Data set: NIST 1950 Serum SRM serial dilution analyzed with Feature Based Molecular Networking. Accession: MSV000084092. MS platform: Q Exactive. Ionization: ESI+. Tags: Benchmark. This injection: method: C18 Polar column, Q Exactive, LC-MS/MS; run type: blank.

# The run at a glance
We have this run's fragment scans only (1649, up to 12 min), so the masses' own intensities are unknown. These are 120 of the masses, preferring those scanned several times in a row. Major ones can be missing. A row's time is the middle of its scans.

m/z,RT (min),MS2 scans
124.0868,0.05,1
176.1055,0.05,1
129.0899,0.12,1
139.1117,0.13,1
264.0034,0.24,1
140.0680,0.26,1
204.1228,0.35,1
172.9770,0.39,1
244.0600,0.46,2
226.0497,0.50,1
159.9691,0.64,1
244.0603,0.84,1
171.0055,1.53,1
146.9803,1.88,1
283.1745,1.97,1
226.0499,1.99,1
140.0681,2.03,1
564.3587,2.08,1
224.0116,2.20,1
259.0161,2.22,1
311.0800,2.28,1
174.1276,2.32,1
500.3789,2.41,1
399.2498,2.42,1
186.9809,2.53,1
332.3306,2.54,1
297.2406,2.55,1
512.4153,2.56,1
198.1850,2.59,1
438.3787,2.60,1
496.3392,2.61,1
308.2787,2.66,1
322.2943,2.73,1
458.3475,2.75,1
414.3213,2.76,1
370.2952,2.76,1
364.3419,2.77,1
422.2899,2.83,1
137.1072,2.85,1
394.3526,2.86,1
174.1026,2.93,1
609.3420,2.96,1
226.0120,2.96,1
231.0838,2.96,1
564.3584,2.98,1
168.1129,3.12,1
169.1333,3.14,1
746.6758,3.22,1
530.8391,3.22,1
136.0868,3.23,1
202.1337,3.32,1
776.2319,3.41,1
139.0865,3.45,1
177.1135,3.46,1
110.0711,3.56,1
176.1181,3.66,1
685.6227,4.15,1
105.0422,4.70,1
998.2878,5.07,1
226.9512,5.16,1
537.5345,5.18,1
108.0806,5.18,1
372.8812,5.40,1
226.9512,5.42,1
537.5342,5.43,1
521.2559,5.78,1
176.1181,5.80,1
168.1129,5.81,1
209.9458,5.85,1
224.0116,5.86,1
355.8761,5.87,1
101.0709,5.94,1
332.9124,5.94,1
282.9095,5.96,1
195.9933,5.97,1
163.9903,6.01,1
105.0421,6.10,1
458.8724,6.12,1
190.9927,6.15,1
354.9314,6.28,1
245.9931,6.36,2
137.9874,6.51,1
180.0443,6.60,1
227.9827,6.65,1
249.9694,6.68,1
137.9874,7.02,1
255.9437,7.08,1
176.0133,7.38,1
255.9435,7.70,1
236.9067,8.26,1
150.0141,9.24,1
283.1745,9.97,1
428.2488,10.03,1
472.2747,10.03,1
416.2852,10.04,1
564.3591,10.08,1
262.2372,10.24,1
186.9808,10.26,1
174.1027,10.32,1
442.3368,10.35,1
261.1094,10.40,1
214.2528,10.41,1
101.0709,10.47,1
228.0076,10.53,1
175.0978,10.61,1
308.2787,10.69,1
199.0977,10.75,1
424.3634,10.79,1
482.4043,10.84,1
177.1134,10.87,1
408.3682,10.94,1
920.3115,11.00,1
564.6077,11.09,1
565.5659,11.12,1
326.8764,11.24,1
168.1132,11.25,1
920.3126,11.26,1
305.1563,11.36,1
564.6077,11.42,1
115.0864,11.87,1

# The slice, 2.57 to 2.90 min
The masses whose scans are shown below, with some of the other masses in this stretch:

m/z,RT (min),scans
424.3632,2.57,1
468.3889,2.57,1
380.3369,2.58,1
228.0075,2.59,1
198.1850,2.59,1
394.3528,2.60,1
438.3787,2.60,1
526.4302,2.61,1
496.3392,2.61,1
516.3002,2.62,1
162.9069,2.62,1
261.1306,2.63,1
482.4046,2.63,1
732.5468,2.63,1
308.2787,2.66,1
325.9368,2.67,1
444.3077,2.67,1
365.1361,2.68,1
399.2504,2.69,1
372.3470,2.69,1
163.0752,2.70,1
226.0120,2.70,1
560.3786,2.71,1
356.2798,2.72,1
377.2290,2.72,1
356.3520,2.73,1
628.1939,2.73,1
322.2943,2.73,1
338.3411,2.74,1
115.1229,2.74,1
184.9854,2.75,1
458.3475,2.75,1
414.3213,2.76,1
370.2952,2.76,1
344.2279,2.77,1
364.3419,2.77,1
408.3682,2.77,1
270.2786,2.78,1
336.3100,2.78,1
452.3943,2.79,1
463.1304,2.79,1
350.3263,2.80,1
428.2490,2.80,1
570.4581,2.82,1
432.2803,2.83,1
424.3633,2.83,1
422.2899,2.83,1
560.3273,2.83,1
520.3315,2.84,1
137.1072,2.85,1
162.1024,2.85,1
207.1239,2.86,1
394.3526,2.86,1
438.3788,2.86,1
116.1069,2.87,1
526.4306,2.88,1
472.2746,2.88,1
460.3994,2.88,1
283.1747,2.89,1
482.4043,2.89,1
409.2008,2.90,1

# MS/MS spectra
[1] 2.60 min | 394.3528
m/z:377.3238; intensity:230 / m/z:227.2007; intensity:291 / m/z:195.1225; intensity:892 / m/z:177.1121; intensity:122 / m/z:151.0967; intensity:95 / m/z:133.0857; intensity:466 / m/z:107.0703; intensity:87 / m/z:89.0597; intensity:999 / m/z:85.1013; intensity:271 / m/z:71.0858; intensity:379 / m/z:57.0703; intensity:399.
Likely formula C21H44O5 ([M+NH4]+, ion C21H48NO5+). Confidence 0.97. Class: Organooxygen compounds.
Peaks: 57.0703 = C4H9+; 71.0858 = C5H11+; 85.1013 = C6H13+; 107.0703 = C4H11O3+; 151.0967 = C6H15O4+; 195.1225 = C8H19O5+; 377.3238 = C21H45O5+

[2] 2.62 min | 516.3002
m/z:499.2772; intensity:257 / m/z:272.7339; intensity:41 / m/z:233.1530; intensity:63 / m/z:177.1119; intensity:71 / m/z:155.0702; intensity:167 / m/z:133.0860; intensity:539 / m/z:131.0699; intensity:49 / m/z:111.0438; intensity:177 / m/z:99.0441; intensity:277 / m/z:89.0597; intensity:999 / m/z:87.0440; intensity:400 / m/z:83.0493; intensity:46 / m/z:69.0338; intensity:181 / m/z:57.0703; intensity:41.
Best ion formula, uncertain: C22H46NO12+. Confidence 0.69.
Structure candidates for C22H42O12 [M+NH4]+, most likely first: OCCOCCOCCOCCOC1COC2C(OCCOCCOCCOCCO)COC12: 0.14; O=C(CCCCC(=O)OCCOCCOCCOCCO)OCCOCCOCCOCCO: 0.06; OCCOCCOCCOCCOCCOC1COC2C(OCCOCCOCCO)COC12 (in silico): 0.03; not listed: 0.77
Peaks: 57.0703 = C4H9+; 69.0338 = C4H5O+; 83.0493 = C5H7O+; 87.0440 = C4H7O2+; 89.0597 = C4H9O2+; 99.0441 = C5H7O2+; 111.0438 = C6H7O2+; 131.0699 = C6H11O3+; 133.0860 = C6H13O3+; 155.0702 = C8H11O3+; 177.1119 = C8H17O4+; 233.1530 = C15H21O2+; 499.2772 = C22H43O12+

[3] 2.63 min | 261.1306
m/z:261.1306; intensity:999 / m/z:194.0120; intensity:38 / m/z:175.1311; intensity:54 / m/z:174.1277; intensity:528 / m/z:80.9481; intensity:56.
Ion formula C10H22NaO6+; adduct and structure open. Another ion of the same compound would help confirm this.

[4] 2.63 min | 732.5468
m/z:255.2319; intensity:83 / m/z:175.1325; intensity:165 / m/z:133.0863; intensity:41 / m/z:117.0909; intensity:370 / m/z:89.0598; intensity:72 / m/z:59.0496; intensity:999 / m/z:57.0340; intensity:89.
PPG (12), CC(O)COC(C)COC(C)COC(C)COC(C)COC(C)COC(C)COC(C)COC(C)COC(C)COC(C)COC(C)CO; C36H74O13, [M+NH4]+. No standard was run. Confidence 0.94. Class: Organooxygen compounds.
Structure candidates for C36H74O13 [M+NH4]+, most likely first: PPG (12), CC(O)COC(C)COC(C)COC(C)COC(C)COC(C)COC(C)COC(C)COC(C)COC(C)COC(C)COC(C)CO: 0.94; not listed: 0.06
Peaks: 57.0340 = C3H5O+; 59.0496 = C3H7O+; 89.0598 = C4H9O2+; 117.0909 = C6H13O2+; 133.0863 = C6H13O3+; 175.1325 = C9H19O3+; 255.2319 = C16H31O2+

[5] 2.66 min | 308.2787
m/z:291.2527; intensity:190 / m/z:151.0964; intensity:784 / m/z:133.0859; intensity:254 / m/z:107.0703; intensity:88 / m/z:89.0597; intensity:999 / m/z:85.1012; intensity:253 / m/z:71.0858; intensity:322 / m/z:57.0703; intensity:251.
[M+NH4]+ of C16H34O4; a weak lead is 2-[2-(2-decoxyethoxy)ethoxy]ethanol, CCCCCCCCCCOCCOCCOCCO or something close to it. Confidence 0.52. Class: Organooxygen compounds.
Structure candidates for C16H34O4 [M+NH4]+, most likely first: 2-[2-(2-decoxyethoxy)ethoxy]ethanol, CCCCCCCCCCOCCOCCOCCO: 0.31; 2-[2-[2-(8-methylnonoxy)ethoxy]ethoxy]ethanol, CC(C)CCCCCCCOCCOCCOCCO: 0.14; 2-[2-[2-(3-methylnonoxy)ethoxy]ethoxy]ethanol, CCCCCCC(C)CCOCCOCCOCCO: 0.06; 2-[2-[2-(7-methylnonoxy)ethoxy]ethoxy]ethanol, CCC(C)CCCCCCOCCOCCOCCO: 0.04; not listed: 0.45
Peaks: 57.0703 = C4H9+; 71.0858 = C5H11+; 85.1012 = C6H13+; 107.0703 = C4H11O3+; 151.0964 = C6H15O4+; 291.2527 = C16H35O4+

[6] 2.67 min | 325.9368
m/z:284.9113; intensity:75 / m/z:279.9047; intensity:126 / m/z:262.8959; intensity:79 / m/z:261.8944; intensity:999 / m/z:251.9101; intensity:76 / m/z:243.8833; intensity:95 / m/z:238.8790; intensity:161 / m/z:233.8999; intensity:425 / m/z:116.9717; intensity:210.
Likely inorganic or metal-containing ion. Confidence 0.80.

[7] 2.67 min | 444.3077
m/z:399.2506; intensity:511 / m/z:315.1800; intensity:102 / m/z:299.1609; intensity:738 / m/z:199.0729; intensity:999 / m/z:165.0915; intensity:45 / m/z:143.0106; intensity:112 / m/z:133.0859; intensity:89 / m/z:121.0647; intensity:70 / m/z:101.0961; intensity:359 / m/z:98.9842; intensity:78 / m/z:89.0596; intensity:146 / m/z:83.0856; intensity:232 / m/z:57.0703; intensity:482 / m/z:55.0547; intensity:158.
Likely formula C20H43O7P ([M+NH4]+, ion C20H47NO7P+). Confidence 0.87. Class: Organic phosphoric acids and derivatives.
Peaks: 55.0547 = C4H7+; 57.0703 = C4H9+; 83.0856 = C6H11+; 89.0596 = C4H9O2+; 98.9842 = H4O4P+; 101.0961 = C6H13O+; 121.0647 = C8H9O+; 133.0859 = C6H13O3+; 143.0106 = C2H8O5P+; 165.0915 = C10H13O2+; 199.0729 = C6H16O5P+; 299.1609 = C12H28O6P+; 399.2506 = C18H40O7P+

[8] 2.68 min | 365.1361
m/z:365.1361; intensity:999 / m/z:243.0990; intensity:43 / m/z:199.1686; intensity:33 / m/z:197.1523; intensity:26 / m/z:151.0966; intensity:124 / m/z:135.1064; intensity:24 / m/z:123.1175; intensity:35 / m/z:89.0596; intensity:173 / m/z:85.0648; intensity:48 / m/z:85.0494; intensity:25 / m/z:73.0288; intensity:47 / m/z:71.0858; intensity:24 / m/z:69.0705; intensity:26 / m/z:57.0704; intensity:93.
Best ion formula, uncertain: C20H22NaO5+. This spectrum alone may not be enough to confirm it. Confidence 0.56.
Peaks: 57.0704 = C4H9+; 69.0705 = C5H9+; 71.0858 = C5H11+; 73.0288 = C3H5O2+; 85.0648 = C5H9O+; 123.1175 = C9H15+; 151.0966 = C6H15O4+; 243.0990 = C13H16NaO3+; 365.1361 = C20H22NaO5+ precursor

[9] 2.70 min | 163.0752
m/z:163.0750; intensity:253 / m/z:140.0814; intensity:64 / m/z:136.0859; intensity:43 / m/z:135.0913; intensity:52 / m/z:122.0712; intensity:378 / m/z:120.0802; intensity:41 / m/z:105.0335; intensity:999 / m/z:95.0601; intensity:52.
Likely formula C10H10O2 ([M+H]+, ion C10H11O2+). Confidence 0.86.
Structure candidates for C10H10O2 [M+H]+, most likely first: 3-methyl-2,4-benzodioxepine, CC1OC=c2ccccc2=CO1: 0.26; Benzoylacetone, CC(=O)CC(=O)c1ccccc1: 0.20; Allyl benzoate, C=CCOC(=O)c1ccccc1: 0.14; not listed: 0.40
Peaks: 105.0335 = C7H5O+; 163.0750 = C10H11O2+ precursor

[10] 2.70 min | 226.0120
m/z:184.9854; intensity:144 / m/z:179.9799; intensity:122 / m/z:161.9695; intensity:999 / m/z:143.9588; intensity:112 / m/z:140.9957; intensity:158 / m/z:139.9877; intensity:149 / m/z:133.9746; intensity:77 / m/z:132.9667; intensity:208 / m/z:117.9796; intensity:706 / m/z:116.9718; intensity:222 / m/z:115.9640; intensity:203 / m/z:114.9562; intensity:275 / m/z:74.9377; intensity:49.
Likely inorganic or metal-containing ion. Confidence 0.80.

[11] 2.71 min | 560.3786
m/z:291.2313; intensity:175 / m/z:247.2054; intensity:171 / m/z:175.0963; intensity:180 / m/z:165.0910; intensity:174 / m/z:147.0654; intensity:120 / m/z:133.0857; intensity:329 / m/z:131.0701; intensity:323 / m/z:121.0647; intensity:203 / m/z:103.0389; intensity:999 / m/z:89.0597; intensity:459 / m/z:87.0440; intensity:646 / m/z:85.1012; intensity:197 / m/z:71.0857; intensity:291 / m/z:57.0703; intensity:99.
[M+NH4]+ of C29H50O9; a weak lead is CCCCCCCCCc1ccc(OCCOCCOCCOCCOCCOCCOCC(=O)O)cc1 or something close to it. Confidence 0.52.
Structure candidates for C29H50O9 [M+NH4]+, most likely first: CCCCCCCCCc1ccc(OCCOCCOCCOCCOCCOCCOCC(=O)O)cc1: 0.36; CCC(C)CCC(CC)c1ccc(OCCOCCOCCOCCOCCOCCOCC(=O)O)cc1: 0.08; not listed: 0.56
Peaks: 57.0703 = C4H9+; 71.0857 = C5H11+; 85.1012 = C6H13+; 87.0440 = C4H7O2+; 89.0597 = C4H9O2+; 103.0389 = C4H7O3+; 121.0647 = C8H9O+; 131.0701 = C6H11O3+; 133.0857 = C6H13O3+; 147.0654 = C6H11O4+; 165.0910 = C10H13O2+; 175.0963 = C8H15O4+; 247.2054 = C17H27O+; 291.2313 = C19H31O2+

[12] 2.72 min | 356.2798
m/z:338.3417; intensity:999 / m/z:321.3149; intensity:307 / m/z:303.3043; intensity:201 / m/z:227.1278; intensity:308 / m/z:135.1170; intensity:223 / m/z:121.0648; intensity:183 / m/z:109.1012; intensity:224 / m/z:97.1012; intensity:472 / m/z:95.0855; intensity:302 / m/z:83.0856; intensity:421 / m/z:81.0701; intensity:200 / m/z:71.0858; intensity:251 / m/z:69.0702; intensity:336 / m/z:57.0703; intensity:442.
Best ion formula, uncertain: C20H38NO4+. Confidence 0.63.
Peaks: 57.0703 = C4H9+; 69.0702 = C5H9+; 71.0858 = C5H11+; 81.0701 = C6H9+; 83.0856 = C6H11+; 95.0855 = C7H11+; 97.1012 = C7H13+; 109.1012 = C8H13+; 121.0648 = C8H9O+; 135.1170 = C10H15+; 227.1278 = C12H19O4+

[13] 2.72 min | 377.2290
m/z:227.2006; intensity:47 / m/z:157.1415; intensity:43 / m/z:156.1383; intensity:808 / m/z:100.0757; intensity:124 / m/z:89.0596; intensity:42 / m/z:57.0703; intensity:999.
Formula candidates: C17H33N2O7+, score 0.20.

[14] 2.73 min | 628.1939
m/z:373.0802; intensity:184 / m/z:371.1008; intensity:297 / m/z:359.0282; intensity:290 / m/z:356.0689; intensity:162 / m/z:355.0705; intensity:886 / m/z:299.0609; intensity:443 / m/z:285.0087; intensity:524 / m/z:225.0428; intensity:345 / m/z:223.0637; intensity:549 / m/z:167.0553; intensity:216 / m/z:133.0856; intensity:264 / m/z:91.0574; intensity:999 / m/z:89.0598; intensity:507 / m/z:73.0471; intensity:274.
Likely siloxane background ion. Confidence 0.95.

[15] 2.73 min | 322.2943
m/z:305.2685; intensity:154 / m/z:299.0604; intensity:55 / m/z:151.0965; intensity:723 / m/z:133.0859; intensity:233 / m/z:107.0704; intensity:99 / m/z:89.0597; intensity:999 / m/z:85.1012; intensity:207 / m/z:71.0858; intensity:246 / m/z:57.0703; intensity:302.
[M+NH4]+ of C17H36O4; a weak lead is 2-[2-(2-undecoxyethoxy)ethoxy]ethanol, CCCCCCCCCCCOCCOCCOCCO or something close to it. Confidence 0.53. Class: Organooxygen compounds.
Structure candidates for C17H36O4 [M+NH4]+, most likely first: 2-[2-(2-undecoxyethoxy)ethoxy]ethanol, CCCCCCCCCCCOCCOCCOCCO: 0.42; not listed: 0.58
Peaks: 57.0703 = C4H9+; 71.0858 = C5H11+; 85.1012 = C6H13+; 107.0704 = C4H11O3+; 151.0965 = C6H15O4+; 305.2685 = C17H37O4+

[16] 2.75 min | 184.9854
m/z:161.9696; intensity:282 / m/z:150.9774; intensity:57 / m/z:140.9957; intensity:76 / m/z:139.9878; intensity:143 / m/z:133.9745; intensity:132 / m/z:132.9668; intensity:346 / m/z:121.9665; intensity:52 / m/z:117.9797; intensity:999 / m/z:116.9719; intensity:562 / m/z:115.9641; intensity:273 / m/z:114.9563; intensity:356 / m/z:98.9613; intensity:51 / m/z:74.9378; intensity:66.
Likely inorganic or metal-containing ion. Confidence 0.80.

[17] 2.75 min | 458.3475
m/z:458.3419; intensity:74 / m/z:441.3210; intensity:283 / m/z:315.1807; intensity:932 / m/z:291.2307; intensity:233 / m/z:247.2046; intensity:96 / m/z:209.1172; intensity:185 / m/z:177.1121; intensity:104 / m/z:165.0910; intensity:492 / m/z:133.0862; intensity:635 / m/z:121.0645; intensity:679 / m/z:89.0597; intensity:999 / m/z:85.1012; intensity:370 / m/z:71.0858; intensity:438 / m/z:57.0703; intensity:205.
Likely formula C25H44O6 ([M+NH4]+, ion C25H48NO6+). Confidence 0.97. Class: Benzene and substituted derivatives.
Structure candidates for C25H44O6 [M+NH4]+, most likely first: CCCCCCC(C)(C)c1ccc(OCCOCCOCCOCCOCCO)cc1: 0.28; CCCCCCCCCc1ccc(OCCOCCOCCOCCOCCO)cc1: 0.14; not listed: 0.58
Peaks: 57.0703 = C4H9+; 71.0858 = C5H11+; 85.1012 = C6H13+; 121.0645 = C8H9O+; 165.0910 = C10H13O2+; 209.1172 = C12H17O3+; 247.2046 = C17H27O+; 315.1807 = C16H27O6+; 441.3210 = C25H45O6+

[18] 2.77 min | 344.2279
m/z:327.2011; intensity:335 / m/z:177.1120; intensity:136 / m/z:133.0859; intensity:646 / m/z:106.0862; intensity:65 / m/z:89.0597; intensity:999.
Tentatively heptaethylene glycol, OCCOCCOCCOCCOCCOCCOCCO (C14H30O8, [M+NH4]+). Confidence 0.63. Class: Organooxygen compounds.
Structure candidates for C14H30O8 [M+NH4]+, most likely first: heptaethylene glycol, OCCOCCOCCOCCOCCOCCOCCO: 0.63; not listed: 0.37
Peaks: 89.0597 = C4H9O2+; 133.0859 = C6H13O3+; 177.1120 = C8H17O4+; 327.2011 = C14H31O8+

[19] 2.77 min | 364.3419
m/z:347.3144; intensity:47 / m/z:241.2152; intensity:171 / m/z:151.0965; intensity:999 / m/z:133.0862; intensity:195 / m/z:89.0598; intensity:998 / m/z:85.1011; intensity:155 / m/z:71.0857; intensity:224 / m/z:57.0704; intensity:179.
[M+NH4]+ of C20H42O4; a weak lead is 2-[2-(2-tetradecoxyethoxy)ethoxy]ethanol, CCCCCCCCCCCCCCOCCOCCOCCO or something close to it. Confidence 0.58. Class: Organooxygen compounds.
Peaks: 57.0704 = C4H9+; 71.0857 = C5H11+; 85.1011 = C6H13+; 151.0965 = C6H15O4+; 347.3144 = C20H43O4+

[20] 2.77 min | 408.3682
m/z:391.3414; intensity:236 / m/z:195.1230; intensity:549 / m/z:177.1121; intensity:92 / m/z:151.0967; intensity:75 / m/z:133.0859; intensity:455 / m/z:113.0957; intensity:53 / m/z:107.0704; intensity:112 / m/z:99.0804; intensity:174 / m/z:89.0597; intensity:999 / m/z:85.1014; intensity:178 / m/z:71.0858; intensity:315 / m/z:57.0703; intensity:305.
[M+NH4]+ of C22H46O5; a weak lead is 2-[2-[2-(2-tetradecoxyethoxy)ethoxy]ethoxy]ethanol, CCCCCCCCCCCCCCOCCOCCOCCOCCO or something close to it. Confidence 0.52. Class: Organooxygen compounds.
Structure candidates for C22H46O5 [M+NH4]+, most likely first: 2-[2-[2-(2-tetradecoxyethoxy)ethoxy]ethoxy]ethanol, CCCCCCCCCCCCCCOCCOCCOCCOCCO: 0.40; not listed: 0.60
Peaks: 57.0703 = C4H9+; 71.0858 = C5H11+; 85.1014 = C6H13+; 99.0804 = C6H11O+; 107.0704 = C4H11O3+; 113.0957 = C7H13O+; 151.0967 = C6H15O4+; 195.1230 = C8H19O5+; 391.3414 = C22H47O5+

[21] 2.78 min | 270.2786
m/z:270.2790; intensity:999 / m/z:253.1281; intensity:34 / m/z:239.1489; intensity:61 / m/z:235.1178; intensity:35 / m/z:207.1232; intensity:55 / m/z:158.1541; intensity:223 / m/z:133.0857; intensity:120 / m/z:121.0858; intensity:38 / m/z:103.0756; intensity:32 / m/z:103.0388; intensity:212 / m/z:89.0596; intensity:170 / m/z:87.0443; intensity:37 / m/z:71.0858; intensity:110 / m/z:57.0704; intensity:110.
Likely formula C17H35NO ([M+H]+, ion C17H36NO+).

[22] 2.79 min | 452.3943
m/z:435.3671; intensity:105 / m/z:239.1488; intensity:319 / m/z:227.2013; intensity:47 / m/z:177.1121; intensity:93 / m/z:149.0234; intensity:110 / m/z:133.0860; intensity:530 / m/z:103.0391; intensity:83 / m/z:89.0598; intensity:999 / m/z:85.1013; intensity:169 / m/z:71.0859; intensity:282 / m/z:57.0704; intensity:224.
[M+NH4]+ of C24H50O6; probably CCCCCCCCCCCCCCOCCOCCOCCOCCOCCO or a near isomer. Confidence 0.73. Class: Organooxygen compounds.
Peaks: 57.0704 = C4H9+; 71.0859 = C5H11+; 85.1013 = C6H13+; 103.0391 = C4H7O3+; 227.2013 = C14H27O2+; 239.1488 = C10H23O6+; 435.3671 = C24H51O6+

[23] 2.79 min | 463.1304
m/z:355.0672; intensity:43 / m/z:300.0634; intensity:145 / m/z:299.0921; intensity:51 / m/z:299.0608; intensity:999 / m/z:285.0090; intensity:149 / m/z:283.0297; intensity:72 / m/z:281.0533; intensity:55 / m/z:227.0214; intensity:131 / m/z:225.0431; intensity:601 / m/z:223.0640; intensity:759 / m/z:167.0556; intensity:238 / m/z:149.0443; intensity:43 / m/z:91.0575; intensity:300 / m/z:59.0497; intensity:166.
Likely siloxane background ion. Confidence 0.99.

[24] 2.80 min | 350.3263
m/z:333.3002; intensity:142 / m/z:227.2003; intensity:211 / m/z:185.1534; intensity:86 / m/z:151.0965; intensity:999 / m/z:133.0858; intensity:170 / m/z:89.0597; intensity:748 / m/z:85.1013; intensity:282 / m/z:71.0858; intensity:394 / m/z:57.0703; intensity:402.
[M+NH4]+ of C19H40O4; a weak lead is 2-[2-(2-tridecoxyethoxy)ethoxy]ethanol, CCCCCCCCCCCCCOCCOCCOCCO or something close to it. Confidence 0.58. Class: Organooxygen compounds.
Peaks: 57.0703 = C4H9+; 71.0858 = C5H11+; 85.1013 = C6H13+; 151.0965 = C6H15O4+; 185.1534 = C11H21O2+; 333.3002 = C19H41O4+

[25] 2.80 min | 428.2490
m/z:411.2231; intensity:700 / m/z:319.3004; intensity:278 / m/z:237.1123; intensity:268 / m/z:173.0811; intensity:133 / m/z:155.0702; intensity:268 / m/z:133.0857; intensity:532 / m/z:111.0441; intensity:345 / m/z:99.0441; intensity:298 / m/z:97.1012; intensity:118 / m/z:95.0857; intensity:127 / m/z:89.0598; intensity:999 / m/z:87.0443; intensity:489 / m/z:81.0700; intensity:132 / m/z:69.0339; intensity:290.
Likely formula C18H34O10 ([M+NH4]+, ion C18H38NO10+). Confidence 0.80.
Structure candidates for C18H34O10 [M+NH4]+, most likely first: OCCOCCOCCOC1COC2C(OCCOCCOCCO)COC12 (in silico): 0.15; not listed: 0.85
Peaks: 69.0339 = C4H5O+; 81.0700 = C6H9+; 87.0443 = C4H7O2+; 89.0598 = C4H9O2+; 95.0857 = C7H11+; 97.1012 = C7H13+; 99.0441 = C5H7O2+; 111.0441 = C6H7O2+; 133.0857 = C6H13O3+; 155.0702 = C8H11O3+; 173.0811 = C8H13O4+; 411.2231 = C18H35O10+

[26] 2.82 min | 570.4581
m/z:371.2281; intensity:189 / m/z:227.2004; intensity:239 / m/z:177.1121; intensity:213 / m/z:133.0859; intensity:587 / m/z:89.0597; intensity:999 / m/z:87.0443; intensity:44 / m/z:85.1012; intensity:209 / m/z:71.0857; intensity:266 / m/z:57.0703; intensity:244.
[M+NH4]+ of C29H60O9; a weak lead is CCCCCCCCCCCCCOCCOCCOCCOCCOCCOCCOCCOCCO or something close to it. Confidence 0.52. Class: Organooxygen compounds.
Structure candidates for C29H60O9 [M+NH4]+, most likely first: CCCCCCCCCCCCCOCCOCCOCCOCCOCCOCCOCCOCCO: 0.41; CC(C)CCCCCCCCCCOCCOCCOCCOCCOCCOCCOCCOCCO: 0.10; not listed: 0.49
Peaks: 57.0703 = C4H9+; 71.0857 = C5H11+; 85.1012 = C6H13+; 87.0443 = C4H7O2+; 89.0597 = C4H9O2+; 133.0859 = C6H13O3+; 177.1121 = C8H17O4+; 227.2004 = C14H27O2+; 371.2281 = C16H35O9+

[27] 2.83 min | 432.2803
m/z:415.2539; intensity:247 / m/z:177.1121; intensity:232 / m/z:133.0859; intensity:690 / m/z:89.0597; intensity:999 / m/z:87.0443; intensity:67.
Nonaethylene glycol, OCCOCCOCCOCCOCCOCCOCCOCCOCCO or a close isomer (C18H38O10, [M+NH4]+). Confidence 0.94. Class: Organooxygen compounds.
Structure candidates for C18H38O10 [M+NH4]+, most likely first: Nonaethylene glycol, OCCOCCOCCOCCOCCOCCOCCOCCOCCO: 0.44; not listed: 0.56
Peaks: 87.0443 = C4H7O2+; 89.0597 = C4H9O2+; 133.0859 = C6H13O3+; 177.1121 = C8H17O4+; 415.2539 = C18H39O10+

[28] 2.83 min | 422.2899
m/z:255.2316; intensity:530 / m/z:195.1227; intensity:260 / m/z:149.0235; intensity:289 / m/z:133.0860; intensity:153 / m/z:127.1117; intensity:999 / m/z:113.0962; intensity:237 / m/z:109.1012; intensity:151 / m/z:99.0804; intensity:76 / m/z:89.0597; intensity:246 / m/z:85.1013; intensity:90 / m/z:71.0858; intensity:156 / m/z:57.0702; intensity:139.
Ion formula C24H40NO5+; adduct and structure open. Confidence 0.95.
Peaks: 57.0702 = C4H9+; 71.0858 = C5H11+; 85.1013 = C6H13+; 99.0804 = C6H11O+; 109.1012 = C8H13+; 113.0962 = C7H13O+; 127.1117 = C8H15O+; 149.0235 = C8H5O3+; 195.1227 = C8H19O5+; 255.2316 = C16H31O2+

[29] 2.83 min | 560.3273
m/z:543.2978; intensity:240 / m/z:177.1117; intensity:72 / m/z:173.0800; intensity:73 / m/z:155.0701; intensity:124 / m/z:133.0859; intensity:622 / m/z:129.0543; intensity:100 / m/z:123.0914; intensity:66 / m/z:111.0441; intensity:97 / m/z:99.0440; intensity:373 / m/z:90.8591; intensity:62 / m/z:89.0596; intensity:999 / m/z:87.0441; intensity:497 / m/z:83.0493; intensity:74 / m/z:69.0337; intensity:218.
Likely formula C24H46O13 ([M+NH4]+, ion C24H50NO13+). Confidence 0.95.
Peaks: 69.0337 = C4H5O+; 83.0493 = C5H7O+; 87.0441 = C4H7O2+; 89.0596 = C4H9O2+; 99.0440 = C5H7O2+; 111.0441 = C6H7O2+; 129.0543 = C6H9O3+; 133.0859 = C6H13O3+; 155.0701 = C8H11O3+; 173.0800 = C8H13O4+; 177.1117 = C8H17O4+; 543.2978 = C24H47O13+

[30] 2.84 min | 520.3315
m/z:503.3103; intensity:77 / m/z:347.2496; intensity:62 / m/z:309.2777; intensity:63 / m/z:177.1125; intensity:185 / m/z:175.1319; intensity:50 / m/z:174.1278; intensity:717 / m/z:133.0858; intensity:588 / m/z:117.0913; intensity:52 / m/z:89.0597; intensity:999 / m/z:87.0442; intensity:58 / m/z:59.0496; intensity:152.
Ion formula C22H50NO12+; adduct and structure open. Confidence 0.98. Class: Organooxygen compounds.
Peaks: 59.0496 = C3H7O+; 87.0442 = C4H7O2+; 89.0597 = C4H9O2+; 117.0913 = C6H13O2+; 133.0858 = C6H13O3+; 174.1278 = C12H16N+; 177.1125 = C8H17O4+; 309.2777 = C20H37O2+

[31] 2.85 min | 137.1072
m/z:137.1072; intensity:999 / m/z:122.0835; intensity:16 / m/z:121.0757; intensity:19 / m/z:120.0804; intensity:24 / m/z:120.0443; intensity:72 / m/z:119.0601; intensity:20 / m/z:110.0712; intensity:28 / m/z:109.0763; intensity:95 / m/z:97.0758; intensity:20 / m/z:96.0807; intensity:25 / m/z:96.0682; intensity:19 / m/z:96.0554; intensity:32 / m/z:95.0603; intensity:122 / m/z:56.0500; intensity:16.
Ion formula C8H13N2+; adduct and structure open. Confidence 1.00.
Peaks: 56.0500 = C3H6N+; 95.0603 = C5H7N2+; 96.0807 = C6H10N+; 97.0758 = C5H9N2+; 109.0763 = C6H9N2+; 120.0804 = C8H10N+; 121.0757 = C7H9N2+; 122.0835 = C7H10N2+•; 137.1072 = C8H13N2+ precursor

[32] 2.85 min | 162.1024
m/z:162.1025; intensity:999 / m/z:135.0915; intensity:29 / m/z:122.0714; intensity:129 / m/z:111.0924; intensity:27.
Likely formula C9H11N3 ([M+H]+, ion C9H12N3+). Confidence 0.95.
Peaks: 122.0714 = C6H8N3+; 135.0915 = C8H11N2+; 162.1025 = C9H12N3+ precursor

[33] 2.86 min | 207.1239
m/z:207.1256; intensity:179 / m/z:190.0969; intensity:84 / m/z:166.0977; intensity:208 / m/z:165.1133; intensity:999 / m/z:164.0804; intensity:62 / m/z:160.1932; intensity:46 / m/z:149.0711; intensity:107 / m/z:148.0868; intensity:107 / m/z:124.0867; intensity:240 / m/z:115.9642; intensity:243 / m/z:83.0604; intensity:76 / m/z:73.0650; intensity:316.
Ion formula C10H15N4O+; adduct and structure open. Confidence 0.95.
Peaks: 73.0650 = C4H9O+; 83.0604 = C4H7N2+; 124.0867 = C6H10N3+; 148.0868 = C8H10N3+; 149.0711 = C8H9N2O+; 165.1133 = C8H13N4+; 166.0977 = C8H12N3O+; 190.0969 = C10H12N3O+; 207.1256 = C10H15N4O+ precursor

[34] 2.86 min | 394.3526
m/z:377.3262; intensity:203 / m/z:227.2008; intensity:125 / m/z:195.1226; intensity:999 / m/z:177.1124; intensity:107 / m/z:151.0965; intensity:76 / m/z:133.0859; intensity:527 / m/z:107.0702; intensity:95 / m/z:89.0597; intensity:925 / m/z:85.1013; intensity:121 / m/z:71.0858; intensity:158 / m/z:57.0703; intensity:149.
Likely formula C21H44O5 ([M+NH4]+, ion C21H48NO5+). Confidence 0.99. Class: Organooxygen compounds.
Peaks: 57.0703 = C4H9+; 71.0858 = C5H11+; 85.1013 = C6H13+; 107.0702 = C4H11O3+; 151.0965 = C6H15O4+; 195.1226 = C8H19O5+; 377.3262 = C21H45O5+

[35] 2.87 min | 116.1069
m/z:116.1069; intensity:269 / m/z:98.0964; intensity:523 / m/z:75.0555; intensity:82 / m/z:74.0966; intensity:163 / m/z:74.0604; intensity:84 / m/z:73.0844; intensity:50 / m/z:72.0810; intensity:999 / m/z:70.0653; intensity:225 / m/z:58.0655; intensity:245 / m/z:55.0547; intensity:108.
Ion formula C6H14NO+; adduct and structure open. Confidence 1.00.
Peaks: 55.0547 = C4H7+; 58.0655 = C3H8N+; 70.0653 = C4H8N+; 72.0810 = C4H10N+; 74.0604 = C3H8NO+; 74.0966 = C4H12N+; 98.0964 = C6H12N+; 116.1069 = C6H14NO+ precursor

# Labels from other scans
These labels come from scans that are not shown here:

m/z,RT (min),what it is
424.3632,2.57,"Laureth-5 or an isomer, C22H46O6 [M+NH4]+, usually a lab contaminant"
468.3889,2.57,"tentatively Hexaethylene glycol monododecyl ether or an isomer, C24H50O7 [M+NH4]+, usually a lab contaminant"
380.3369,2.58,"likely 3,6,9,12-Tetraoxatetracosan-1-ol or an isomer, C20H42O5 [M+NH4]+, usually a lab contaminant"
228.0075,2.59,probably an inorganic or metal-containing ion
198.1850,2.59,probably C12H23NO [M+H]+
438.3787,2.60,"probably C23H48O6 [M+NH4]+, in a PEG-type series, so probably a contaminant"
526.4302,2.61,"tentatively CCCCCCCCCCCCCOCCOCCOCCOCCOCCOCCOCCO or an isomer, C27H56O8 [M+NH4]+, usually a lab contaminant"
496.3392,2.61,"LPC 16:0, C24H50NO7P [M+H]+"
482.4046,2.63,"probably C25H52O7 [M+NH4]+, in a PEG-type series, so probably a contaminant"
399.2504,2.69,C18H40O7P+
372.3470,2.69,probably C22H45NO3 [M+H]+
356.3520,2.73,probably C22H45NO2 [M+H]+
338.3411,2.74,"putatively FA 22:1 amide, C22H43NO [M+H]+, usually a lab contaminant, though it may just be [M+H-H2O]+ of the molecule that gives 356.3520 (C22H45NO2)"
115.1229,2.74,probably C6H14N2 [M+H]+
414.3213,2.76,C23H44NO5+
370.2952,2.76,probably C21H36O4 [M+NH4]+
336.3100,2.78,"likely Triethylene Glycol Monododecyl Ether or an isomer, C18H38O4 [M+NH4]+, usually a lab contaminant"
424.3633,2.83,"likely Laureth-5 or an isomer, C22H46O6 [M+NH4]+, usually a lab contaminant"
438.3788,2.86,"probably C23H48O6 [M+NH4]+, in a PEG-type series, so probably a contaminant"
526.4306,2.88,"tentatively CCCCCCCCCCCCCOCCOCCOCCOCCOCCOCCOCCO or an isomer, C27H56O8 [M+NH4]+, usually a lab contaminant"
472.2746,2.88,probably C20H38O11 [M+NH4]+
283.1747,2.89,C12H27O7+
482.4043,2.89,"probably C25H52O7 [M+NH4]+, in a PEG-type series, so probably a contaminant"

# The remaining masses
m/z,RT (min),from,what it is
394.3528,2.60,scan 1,"probably C21H44O5 [M+NH4]+, in a PEG-type series, so probably a contaminant"
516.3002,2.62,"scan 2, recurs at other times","tentatively C22H46NO12+ (perhaps background, or a peak's tail)"
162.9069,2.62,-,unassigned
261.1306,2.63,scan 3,probably C10H22NaO6+
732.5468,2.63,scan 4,"PPG (12), C36H74O13 [M+NH4]+, usually a lab contaminant"
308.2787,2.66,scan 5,"tentatively 2-[2-(2-decoxyethoxy)ethoxy]ethanol or an isomer, C16H34O4 [M+NH4]+, usually a lab contaminant"
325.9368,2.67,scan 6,probably an inorganic or metal-containing ion
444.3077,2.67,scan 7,probably C20H43O7P [M+NH4]+
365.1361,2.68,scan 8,tentatively C20H22NaO5+
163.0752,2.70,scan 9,probably C10H10O2 [M+H]+
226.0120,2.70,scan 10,probably an inorganic or metal-containing ion
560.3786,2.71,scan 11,"tentatively CCCCCCCCCc1ccc(OCCOCCOCCOCCOCCOCCOCC(=O)O)cc1 or an isomer, C29H50O9 [M+NH4]+, usually a lab contaminant"
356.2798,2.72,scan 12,tentatively C20H38NO4+
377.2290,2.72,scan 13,unassigned
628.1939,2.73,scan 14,probably a siloxane background ion
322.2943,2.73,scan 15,"tentatively 2-[2-(2-undecoxyethoxy)ethoxy]ethanol or an isomer, C17H36O4 [M+NH4]+, usually a lab contaminant"
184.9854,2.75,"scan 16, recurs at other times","probably an inorganic or metal-containing ion (perhaps background, or a peak's tail)"
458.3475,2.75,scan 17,probably C25H44O6 [M+NH4]+
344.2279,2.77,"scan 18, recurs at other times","tentatively heptaethylene glycol, C14H30O8 [M+NH4]+, usually a lab contaminant (perhaps background, or a peak's tail)"
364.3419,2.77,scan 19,"tentatively 2-[2-(2-tetradecoxyethoxy)ethoxy]ethanol or an isomer, C20H42O4 [M+NH4]+, usually a lab contaminant"
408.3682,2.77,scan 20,"tentatively 2-[2-[2-(2-tetradecoxyethoxy)ethoxy]ethoxy]ethanol or an isomer, C22H46O5 [M+NH4]+, usually a lab contaminant"
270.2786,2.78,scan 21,probably C17H35NO [M+H]+
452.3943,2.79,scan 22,"likely CCCCCCCCCCCCCCOCCOCCOCCOCCOCCO or an isomer, C24H50O6 [M+NH4]+, usually a lab contaminant"
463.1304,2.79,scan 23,probably a siloxane background ion
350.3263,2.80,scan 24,"tentatively 2-[2-(2-tridecoxyethoxy)ethoxy]ethanol or an isomer, C19H40O4 [M+NH4]+, usually a lab contaminant"
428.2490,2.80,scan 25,probably C18H34O10 [M+NH4]+
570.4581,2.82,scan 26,"tentatively CCCCCCCCCCCCCOCCOCCOCCOCCOCCOCCOCCOCCO or an isomer, C29H60O9 [M+NH4]+, usually a lab contaminant"
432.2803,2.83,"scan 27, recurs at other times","Nonaethylene glycol or an isomer, C18H38O10 [M+NH4]+, usually a lab contaminant (perhaps background, or a peak's tail)"
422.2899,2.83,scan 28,C24H40NO5+
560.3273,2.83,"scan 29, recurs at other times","probably C24H46O13 [M+NH4]+ (perhaps background, or a peak's tail)"
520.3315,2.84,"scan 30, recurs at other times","C22H50NO12+ (perhaps background, or a peak's tail)"
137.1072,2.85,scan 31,C8H13N2+
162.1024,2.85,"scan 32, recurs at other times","probably C9H11N3 [M+H]+ (perhaps background, or a peak's tail)"
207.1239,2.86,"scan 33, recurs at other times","C10H15N4O+ (perhaps background, or a peak's tail)"
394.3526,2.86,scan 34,"probably C21H44O5 [M+NH4]+, in a PEG-type series, so probably a contaminant"
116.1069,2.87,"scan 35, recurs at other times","C6H14NO+ (perhaps background, or a peak's tail)"
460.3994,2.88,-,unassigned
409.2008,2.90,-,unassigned